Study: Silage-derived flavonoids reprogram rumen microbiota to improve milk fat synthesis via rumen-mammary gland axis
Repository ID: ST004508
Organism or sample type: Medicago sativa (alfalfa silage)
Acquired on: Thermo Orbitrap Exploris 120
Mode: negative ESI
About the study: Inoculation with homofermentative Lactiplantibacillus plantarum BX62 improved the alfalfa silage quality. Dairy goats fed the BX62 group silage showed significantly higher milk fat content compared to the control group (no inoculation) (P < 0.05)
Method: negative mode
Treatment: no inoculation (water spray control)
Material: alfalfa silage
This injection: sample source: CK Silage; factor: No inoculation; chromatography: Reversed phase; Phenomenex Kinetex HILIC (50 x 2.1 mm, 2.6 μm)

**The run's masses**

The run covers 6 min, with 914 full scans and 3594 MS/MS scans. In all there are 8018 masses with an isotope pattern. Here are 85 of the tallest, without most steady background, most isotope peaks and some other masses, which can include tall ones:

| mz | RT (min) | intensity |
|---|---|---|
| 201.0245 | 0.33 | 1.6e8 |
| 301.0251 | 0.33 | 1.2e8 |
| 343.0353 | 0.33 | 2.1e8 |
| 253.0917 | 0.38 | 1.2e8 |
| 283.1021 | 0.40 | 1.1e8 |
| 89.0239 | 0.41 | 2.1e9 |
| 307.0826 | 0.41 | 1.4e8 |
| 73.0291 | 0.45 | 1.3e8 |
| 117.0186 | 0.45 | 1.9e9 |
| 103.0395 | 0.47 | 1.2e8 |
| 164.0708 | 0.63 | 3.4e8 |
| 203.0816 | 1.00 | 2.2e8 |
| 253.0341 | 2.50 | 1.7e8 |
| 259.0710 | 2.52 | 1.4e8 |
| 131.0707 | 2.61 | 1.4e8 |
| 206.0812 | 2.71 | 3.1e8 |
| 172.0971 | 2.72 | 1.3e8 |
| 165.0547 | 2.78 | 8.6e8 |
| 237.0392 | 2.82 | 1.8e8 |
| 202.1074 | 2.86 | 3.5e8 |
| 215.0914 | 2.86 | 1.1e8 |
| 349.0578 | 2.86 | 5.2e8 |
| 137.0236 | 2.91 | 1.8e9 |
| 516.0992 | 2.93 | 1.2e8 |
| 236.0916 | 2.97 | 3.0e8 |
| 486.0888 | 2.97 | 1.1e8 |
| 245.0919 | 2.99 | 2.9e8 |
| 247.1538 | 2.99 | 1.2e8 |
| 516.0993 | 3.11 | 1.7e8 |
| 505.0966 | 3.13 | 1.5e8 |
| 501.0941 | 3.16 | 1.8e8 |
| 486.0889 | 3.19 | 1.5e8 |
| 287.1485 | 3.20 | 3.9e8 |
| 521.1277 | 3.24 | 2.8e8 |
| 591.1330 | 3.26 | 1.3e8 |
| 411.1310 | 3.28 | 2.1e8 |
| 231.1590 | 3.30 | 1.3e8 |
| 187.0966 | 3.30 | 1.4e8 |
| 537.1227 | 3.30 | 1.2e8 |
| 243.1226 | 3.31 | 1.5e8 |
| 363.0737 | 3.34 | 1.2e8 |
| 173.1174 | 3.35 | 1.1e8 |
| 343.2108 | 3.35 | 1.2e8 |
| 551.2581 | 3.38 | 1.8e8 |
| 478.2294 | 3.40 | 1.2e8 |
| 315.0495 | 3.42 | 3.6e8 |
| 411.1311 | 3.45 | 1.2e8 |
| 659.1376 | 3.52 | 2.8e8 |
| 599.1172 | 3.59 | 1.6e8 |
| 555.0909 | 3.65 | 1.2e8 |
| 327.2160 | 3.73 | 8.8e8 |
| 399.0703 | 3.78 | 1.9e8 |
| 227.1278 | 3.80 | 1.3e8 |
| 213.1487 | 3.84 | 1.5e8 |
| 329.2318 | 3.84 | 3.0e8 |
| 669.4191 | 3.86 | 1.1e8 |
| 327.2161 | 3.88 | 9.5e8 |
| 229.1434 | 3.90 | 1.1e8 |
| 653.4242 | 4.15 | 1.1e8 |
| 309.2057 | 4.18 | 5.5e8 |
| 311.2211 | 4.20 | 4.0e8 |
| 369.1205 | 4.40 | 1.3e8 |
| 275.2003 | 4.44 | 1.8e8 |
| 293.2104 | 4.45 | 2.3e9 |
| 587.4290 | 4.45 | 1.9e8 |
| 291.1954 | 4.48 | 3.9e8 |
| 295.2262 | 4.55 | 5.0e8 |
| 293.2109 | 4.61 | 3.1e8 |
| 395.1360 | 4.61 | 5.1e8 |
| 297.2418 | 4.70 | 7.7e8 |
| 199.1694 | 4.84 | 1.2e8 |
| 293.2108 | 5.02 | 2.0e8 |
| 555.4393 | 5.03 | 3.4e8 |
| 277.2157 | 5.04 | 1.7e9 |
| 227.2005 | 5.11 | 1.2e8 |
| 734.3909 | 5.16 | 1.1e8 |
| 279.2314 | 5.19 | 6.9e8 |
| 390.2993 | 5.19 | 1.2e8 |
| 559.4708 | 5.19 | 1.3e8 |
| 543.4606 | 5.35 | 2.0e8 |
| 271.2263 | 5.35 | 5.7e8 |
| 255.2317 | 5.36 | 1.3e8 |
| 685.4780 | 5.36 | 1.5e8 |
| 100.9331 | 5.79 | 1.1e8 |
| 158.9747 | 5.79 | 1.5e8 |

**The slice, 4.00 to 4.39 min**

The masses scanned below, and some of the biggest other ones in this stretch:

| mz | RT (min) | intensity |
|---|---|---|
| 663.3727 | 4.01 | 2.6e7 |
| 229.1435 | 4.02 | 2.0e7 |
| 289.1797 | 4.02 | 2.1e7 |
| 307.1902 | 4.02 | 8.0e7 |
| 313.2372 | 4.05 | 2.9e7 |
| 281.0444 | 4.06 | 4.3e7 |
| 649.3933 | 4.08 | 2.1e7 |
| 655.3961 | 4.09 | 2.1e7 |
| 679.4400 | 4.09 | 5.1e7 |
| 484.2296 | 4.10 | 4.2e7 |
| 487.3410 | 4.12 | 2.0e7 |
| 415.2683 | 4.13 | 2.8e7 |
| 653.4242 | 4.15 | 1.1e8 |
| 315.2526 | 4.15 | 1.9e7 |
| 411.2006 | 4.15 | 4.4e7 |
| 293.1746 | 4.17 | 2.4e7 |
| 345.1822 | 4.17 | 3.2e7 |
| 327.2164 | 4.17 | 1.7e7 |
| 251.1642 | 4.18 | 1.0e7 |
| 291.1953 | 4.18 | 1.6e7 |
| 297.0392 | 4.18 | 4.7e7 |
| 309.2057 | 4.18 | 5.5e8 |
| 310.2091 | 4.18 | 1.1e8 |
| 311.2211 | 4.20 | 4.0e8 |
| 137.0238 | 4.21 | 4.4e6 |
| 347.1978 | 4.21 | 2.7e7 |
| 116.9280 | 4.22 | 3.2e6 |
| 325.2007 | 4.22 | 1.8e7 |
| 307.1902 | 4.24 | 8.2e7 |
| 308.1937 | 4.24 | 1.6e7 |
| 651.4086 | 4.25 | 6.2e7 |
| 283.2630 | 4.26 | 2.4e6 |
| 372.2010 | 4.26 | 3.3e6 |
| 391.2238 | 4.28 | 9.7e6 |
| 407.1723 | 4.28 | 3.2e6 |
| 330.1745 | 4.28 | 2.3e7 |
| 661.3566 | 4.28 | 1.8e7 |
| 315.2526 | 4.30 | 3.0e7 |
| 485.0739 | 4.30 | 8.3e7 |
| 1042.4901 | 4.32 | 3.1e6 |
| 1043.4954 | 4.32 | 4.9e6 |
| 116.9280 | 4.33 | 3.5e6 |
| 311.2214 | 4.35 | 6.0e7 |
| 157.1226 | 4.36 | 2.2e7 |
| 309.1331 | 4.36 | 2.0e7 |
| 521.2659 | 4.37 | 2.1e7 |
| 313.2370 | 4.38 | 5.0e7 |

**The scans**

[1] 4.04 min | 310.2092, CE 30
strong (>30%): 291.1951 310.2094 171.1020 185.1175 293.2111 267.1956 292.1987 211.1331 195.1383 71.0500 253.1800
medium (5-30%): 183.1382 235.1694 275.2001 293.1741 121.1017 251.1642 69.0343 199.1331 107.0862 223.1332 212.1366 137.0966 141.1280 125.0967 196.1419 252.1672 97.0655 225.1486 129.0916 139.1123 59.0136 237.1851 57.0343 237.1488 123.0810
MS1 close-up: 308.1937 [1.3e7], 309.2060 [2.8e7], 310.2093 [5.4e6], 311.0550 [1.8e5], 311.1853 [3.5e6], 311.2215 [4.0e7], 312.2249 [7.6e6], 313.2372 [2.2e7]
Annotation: The ion is C18H29O4-. The selected precursor is its M+1 isotope peak.

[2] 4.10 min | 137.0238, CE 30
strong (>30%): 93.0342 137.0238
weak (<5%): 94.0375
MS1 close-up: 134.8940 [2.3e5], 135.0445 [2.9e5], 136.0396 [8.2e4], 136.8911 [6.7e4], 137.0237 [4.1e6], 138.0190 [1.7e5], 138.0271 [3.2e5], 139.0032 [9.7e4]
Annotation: Ion C7H5O3-, likely [M-H]- of C7H6O3; structure open.
Peak formulas, by exact mass: 93.0342 C6H5O- (loss of CO2) | 137.0238 C7H5O3- (precursor)
Chance of each structure for C7H6O3 [M-H]-: 24% 4-Hydroxybenzoic acid, O=C(O)c1ccc(O)cc1 | 15% Salicylic acid, O=C(O)c1ccccc1O | 3% 3-oxocyclohexa-1,4-diene-1-carboxylic acid, O=C1C=CCC(C(=O)O)=C1 | 58% other

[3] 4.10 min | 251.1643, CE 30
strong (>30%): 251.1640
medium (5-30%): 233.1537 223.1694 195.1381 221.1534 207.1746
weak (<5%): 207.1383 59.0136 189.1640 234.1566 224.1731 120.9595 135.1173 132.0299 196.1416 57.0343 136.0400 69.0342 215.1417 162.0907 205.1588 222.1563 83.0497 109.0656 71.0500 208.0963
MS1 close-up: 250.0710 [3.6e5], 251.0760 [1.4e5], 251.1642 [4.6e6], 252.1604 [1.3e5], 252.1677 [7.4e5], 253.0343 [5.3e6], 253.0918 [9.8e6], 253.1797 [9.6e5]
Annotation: The ion is C15H23O3-.
Peak formulas, by exact mass: 57.0343 C3H5O- | 59.0136 C2H3O2- | 135.1173 C10H15- | 189.1640 C14H21- (loss of CH2O3) | 195.1381 C12H19O2- (loss of C3H4O) | 207.1383 C13H19O2- (loss of C2H4O) | 207.1746 C14H23O- (loss of CO2) | 221.1534 C14H21O2- (loss of CH2O) | 223.1694 C14H23O2- (loss of CO) | 233.1537 C15H21O2- (loss of H2O) | 251.1640 C15H23O3- (precursor)

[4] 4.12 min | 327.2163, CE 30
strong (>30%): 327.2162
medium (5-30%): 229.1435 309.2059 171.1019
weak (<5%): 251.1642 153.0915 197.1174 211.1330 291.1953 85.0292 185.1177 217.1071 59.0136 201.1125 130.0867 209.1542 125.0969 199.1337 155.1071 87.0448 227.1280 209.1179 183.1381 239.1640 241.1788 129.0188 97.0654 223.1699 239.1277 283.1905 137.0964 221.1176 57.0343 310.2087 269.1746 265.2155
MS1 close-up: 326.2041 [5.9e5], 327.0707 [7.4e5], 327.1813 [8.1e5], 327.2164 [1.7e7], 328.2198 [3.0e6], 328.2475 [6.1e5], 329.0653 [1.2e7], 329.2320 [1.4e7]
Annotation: The ion is C18H31O5-. Likely class: Fatty Acyls.
Peak formulas, by exact mass: 57.0343 C3H5O- | 59.0136 C2H3O2- | 85.0292 C4H5O2- | 87.0448 C4H7O2- | 97.0654 C6H9O- | 125.0969 C8H13O- | 129.0188 C5H5O4- | 137.0964 C9H13O- | 153.0915 C9H13O2- | 155.1071 C9H15O2- | 171.1019 C9H15O3- | 183.1381 C11H19O2- | 185.1177 C10H17O3- | 197.1174 C11H17O3- | 199.1337 C11H19O3- | 201.1125 C10H17O4- | 209.1179 C12H17O3- | 209.1542 C13H21O2- | 211.1330 C12H19O3- | 217.1071 C10H17O5- | 223.1699 C14H23O2- | 227.1280 C12H19O4- | 229.1435 C12H21O4- (loss of C6H10O) | 239.1277 C13H19O4- (loss of C5H12O) | 239.1640 C14H23O3- (loss of C4H8O2) | 251.1642 C15H23O3- (loss of C3H8O2) | 265.2155 C17H29O2- (loss of CH2O3) | 269.1746 C15H25O4- (loss of C3H6O) | 283.1905 C16H27O4- (loss of C2H4O) | 291.1953 C18H27O3- (loss of 2 H2O) | 309.2059 C18H29O4- (loss of H2O) | 327.2162 C18H31O5- (precursor)

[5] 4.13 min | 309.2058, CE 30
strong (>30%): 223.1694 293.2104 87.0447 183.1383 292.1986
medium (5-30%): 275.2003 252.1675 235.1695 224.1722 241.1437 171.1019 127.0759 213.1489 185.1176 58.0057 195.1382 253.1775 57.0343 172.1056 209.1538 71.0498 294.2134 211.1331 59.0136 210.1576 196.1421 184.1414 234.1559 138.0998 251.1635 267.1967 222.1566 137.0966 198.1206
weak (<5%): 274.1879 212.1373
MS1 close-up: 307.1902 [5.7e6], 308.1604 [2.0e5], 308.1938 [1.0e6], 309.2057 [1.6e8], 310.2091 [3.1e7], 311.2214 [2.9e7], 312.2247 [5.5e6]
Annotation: The ion is C18H29O4-.
Peak formulas, by exact mass: 57.0343 C3H5O- | 59.0136 C2H3O2- | 71.0498 C4H7O- | 87.0447 C4H7O2- | 127.0759 C7H11O2- | 137.0966 C9H13O- | 171.1019 C9H15O3- | 183.1383 C11H19O2- | 185.1176 C10H17O3- | 195.1382 C12H19O2- | 209.1538 C13H21O2- | 211.1331 C12H19O3- (loss of C6H10O) | 213.1489 C12H21O3- (loss of C6H8O) | 223.1694 C14H23O2- (loss of C4H6O2) | 235.1695 C15H23O2- (loss of C3H6O2) | 241.1437 C13H21O4- (loss of C5H8) | 251.1635 C15H23O3- (loss of C3H6O)

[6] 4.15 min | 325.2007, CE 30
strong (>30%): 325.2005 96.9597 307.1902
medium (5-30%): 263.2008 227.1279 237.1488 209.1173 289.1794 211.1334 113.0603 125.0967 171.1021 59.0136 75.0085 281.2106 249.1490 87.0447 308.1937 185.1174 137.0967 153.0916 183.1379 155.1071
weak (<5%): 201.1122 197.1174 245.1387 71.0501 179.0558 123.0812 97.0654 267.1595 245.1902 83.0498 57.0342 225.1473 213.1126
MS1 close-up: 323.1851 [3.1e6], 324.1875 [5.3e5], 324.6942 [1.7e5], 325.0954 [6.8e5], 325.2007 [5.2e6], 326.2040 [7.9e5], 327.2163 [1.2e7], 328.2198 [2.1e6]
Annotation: The ion is C18H29O5-. May be an in-source fragment.
Peak formulas, by exact mass: 57.0342 C3H5O- | 59.0136 C2H3O2- | 71.0501 C4H7O- | 75.0085 C2H3O3- | 83.0498 C5H7O- | 87.0447 C4H7O2- | 97.0654 C6H9O- | 113.0603 C6H9O2- | 123.0812 C8H11O- | 125.0967 C8H13O- | 137.0967 C9H13O- | 153.0916 C9H13O2- | 155.1071 C9H15O2- | 171.1021 C9H15O3- | 183.1379 C11H19O2- | 185.1174 C10H17O3- | 197.1174 C11H17O3- | 201.1122 C10H17O4- | 209.1173 C12H17O3- | 211.1334 C12H19O3- | 213.1126 C11H17O4- | 227.1279 C12H19O4- (loss of C6H10O) | 237.1488 C14H21O3- (loss of C4H8O2) | 245.1387 C12H21O5- (loss of C6H8) | 245.1902 C17H25O- (loss of CH4O4) | 249.1490 C15H21O3- (loss of C3H8O2) | 263.2008 C17H27O2- (loss of CH2O3) | 267.1595 C15H23O4- (loss of C3H6O) | 281.2106 C17H29O3- (loss of CO2) | 289.1794 C18H25O3- (loss of 2 H2O) | 307.1902 C18H27O4- (loss of H2O) | 325.2005 C18H29O5- (precursor)

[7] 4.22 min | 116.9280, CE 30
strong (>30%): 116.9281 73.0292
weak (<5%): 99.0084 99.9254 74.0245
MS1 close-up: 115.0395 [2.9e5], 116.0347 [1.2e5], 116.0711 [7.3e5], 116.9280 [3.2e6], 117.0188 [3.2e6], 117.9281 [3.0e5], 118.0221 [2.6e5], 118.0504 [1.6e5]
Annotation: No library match. No confident formula. The spectrum may be mixed.

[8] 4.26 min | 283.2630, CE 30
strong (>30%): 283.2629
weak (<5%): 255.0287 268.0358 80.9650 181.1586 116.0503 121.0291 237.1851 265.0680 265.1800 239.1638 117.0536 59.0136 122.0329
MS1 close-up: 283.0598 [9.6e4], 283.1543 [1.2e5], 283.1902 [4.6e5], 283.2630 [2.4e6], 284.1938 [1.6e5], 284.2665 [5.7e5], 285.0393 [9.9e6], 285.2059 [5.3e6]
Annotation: Ion formula probably C18H35O2-.

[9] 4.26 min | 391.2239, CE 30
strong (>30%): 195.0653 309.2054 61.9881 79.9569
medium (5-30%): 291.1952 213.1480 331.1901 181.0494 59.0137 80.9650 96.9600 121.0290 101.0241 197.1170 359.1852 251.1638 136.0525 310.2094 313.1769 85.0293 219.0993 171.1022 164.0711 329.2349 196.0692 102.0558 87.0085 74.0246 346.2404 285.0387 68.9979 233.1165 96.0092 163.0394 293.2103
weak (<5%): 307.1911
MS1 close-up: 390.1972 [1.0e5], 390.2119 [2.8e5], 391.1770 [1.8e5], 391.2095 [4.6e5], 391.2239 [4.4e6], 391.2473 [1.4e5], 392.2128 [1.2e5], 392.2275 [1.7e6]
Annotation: Ion formula probably C20H36ClO5-. This ion alone may not settle the call.

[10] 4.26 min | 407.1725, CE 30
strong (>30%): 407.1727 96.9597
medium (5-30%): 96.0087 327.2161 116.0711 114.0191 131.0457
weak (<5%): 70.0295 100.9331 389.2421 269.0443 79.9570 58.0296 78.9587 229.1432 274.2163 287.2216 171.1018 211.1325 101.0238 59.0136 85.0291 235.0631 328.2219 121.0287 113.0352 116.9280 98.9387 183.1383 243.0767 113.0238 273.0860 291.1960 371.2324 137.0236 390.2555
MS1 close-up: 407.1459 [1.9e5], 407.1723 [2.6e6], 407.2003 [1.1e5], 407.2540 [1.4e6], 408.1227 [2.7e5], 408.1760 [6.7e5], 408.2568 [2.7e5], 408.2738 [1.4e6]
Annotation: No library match. No confident formula. Precursor loses SO3 to 327.2161. Fragments with one fitting formula: 171.1018 C9H15O3-, 116.0711 C5H10NO2-, 114.0191 C4H4NO3-, 101.0238 C4H5O3-, 96.0087 C4H2NO2-, 70.0295 C3H4NO-, 59.0136 C2H3O2-, 58.0296 C2H4NO-.

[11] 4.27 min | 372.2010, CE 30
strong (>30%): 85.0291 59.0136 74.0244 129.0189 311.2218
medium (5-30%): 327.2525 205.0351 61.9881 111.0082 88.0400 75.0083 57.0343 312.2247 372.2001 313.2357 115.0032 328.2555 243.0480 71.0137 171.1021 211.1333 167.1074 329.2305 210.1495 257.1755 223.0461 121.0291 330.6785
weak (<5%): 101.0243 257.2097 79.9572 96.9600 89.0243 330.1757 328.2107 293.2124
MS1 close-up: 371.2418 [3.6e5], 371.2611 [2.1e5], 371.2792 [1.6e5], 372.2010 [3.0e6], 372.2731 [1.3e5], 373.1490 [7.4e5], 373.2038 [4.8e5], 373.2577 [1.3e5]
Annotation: Ion formula probably C18H30NO7-.
Peak formulas, by exact mass: 57.0343 C3H5O- | 59.0136 C2H3O2- | 71.0137 C3H3O2- | 74.0244 C2H4NO2- | 75.0083 C2H3O3- | 85.0291 C4H5O2- | 88.0400 C3H6NO2- | 101.0243 C4H5O3- | 111.0082 C5H3O3- | 115.0032 C4H3O4- | 121.0291 C7H5O2- | 129.0189 C5H5O4- | 167.1074 C10H15O2- | 171.1021 C9H15O3- | 205.0351 C7H9O7- | 210.1495 C12H20NO2- | 211.1333 C12H19O3- | 257.1755 C14H25O4- | 372.2001 C18H30NO7- (precursor)

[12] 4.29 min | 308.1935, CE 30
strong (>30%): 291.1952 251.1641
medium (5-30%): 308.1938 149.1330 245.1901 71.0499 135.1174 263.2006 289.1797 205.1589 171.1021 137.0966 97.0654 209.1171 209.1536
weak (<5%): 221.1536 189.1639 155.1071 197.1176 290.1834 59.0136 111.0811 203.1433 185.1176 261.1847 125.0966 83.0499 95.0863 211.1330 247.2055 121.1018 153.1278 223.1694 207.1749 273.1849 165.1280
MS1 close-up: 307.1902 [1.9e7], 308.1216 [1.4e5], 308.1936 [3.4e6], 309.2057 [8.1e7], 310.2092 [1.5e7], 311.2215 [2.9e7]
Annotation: The ion is C18H27O4-. The selected precursor is its M+1 isotope peak.

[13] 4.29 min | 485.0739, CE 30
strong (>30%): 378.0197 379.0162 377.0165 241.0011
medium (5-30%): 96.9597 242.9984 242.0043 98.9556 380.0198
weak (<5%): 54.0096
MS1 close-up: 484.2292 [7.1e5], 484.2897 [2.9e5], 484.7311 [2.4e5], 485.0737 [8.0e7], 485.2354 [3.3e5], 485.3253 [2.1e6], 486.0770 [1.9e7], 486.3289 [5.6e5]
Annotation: The ion is C20H21O12S-. A better scan would help confirm this.

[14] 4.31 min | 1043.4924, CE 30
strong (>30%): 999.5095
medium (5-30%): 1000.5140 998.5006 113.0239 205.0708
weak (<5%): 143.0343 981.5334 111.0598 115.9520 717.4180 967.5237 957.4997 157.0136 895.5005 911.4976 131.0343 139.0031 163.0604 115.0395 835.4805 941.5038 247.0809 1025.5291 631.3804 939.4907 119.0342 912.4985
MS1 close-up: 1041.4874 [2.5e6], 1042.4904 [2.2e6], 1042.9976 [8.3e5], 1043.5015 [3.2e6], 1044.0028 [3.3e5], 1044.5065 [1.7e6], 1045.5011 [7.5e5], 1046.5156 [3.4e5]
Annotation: The ion is C51H77O22-. The selected precursor is its M+2 isotope peak.

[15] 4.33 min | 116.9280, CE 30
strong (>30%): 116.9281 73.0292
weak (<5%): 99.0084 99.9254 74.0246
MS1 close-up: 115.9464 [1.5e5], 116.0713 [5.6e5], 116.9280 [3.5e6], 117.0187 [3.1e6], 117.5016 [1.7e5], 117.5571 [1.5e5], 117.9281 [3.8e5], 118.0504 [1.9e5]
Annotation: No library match. No confident formula. The spectrum may be mixed.

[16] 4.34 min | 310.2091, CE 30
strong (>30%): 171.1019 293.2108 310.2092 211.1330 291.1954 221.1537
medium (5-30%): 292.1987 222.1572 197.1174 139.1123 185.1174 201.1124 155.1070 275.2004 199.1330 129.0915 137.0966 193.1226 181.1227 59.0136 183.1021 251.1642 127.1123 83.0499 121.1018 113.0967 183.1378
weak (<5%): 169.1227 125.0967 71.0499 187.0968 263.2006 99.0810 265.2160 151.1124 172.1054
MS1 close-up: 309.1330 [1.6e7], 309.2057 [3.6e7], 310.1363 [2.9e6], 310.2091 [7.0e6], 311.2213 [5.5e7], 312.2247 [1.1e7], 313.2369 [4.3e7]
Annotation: The ion is C18H29O4-. The selected precursor is its M+1 isotope peak.

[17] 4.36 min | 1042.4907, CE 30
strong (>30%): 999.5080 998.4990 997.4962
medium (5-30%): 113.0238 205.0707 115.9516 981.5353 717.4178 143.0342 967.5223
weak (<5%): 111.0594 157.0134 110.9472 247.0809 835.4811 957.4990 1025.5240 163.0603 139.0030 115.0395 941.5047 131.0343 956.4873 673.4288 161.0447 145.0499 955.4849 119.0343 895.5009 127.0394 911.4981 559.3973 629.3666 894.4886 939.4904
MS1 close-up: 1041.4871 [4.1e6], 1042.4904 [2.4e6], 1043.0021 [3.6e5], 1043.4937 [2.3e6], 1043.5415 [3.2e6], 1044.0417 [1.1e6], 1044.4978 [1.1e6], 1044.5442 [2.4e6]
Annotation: The ion is C51H77O22-. The selected precursor is its M+1 isotope peak.

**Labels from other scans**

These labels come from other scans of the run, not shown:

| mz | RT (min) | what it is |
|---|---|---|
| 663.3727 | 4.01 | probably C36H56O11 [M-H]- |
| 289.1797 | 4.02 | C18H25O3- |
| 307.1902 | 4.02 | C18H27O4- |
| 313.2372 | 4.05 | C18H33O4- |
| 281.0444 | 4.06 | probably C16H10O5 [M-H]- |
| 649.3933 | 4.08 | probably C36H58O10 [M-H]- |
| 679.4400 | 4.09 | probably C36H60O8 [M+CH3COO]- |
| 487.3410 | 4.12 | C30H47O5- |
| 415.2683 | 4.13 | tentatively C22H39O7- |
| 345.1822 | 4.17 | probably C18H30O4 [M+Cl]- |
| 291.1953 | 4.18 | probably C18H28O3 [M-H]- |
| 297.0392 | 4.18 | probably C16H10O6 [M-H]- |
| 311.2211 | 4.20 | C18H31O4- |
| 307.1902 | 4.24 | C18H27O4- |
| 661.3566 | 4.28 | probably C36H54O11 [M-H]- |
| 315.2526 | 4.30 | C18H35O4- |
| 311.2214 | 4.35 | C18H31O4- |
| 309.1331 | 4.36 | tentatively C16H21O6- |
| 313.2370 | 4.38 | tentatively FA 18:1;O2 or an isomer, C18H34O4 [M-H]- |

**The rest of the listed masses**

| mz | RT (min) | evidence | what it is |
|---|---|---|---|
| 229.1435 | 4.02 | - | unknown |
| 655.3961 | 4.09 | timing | probably [M+Cl]- of the molecule that gives 679.4400 (C36H60O8) |
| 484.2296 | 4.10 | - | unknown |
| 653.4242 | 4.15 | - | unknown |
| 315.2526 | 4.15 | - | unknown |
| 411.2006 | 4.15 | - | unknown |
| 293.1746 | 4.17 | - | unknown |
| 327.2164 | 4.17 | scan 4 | C18H31O5- |
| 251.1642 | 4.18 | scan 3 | C15H23O3- |
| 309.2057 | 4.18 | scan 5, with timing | probably [M-H]- of the molecule that gives 345.1822 (C18H30O4) |
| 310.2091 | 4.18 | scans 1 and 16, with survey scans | probably an isotope peak of 309.2057 |
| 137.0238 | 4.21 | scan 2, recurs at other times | probably C7H6O3 [M-H]- (perhaps background, or a peak's tail) |
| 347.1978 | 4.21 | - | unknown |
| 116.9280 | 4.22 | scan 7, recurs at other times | unknown (perhaps background, or a peak's tail) |
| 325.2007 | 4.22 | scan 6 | C18H29O5- |
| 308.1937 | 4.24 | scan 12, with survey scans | probably an isotope peak of 307.1902 |
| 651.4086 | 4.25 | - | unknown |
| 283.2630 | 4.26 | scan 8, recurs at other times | tentatively C18H35O2- (perhaps background, or a peak's tail) |
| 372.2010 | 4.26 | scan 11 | tentatively C18H30NO7- |
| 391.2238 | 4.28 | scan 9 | tentatively C20H36ClO5- |
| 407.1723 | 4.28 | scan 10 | unknown |
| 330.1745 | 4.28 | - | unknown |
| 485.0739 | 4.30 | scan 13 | probably C20H21O12S- |
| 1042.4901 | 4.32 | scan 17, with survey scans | probably an isotope peak of 1041.4866 |
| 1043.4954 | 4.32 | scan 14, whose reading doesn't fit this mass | unknown |
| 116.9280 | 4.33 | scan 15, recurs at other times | unknown (perhaps background, or a peak's tail) |
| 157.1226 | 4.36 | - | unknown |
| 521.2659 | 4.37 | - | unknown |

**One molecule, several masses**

- At 4.09 min, 2 masses probably come from one molecule, C36H60O8: 679.4400 [M+CH3COO]- and 655.3961 [M+Cl]-.
- At 4.17 min, 2 masses probably come from one molecule, C18H30O4: 345.1822 [M+Cl]- and 309.2057 [M-H]-.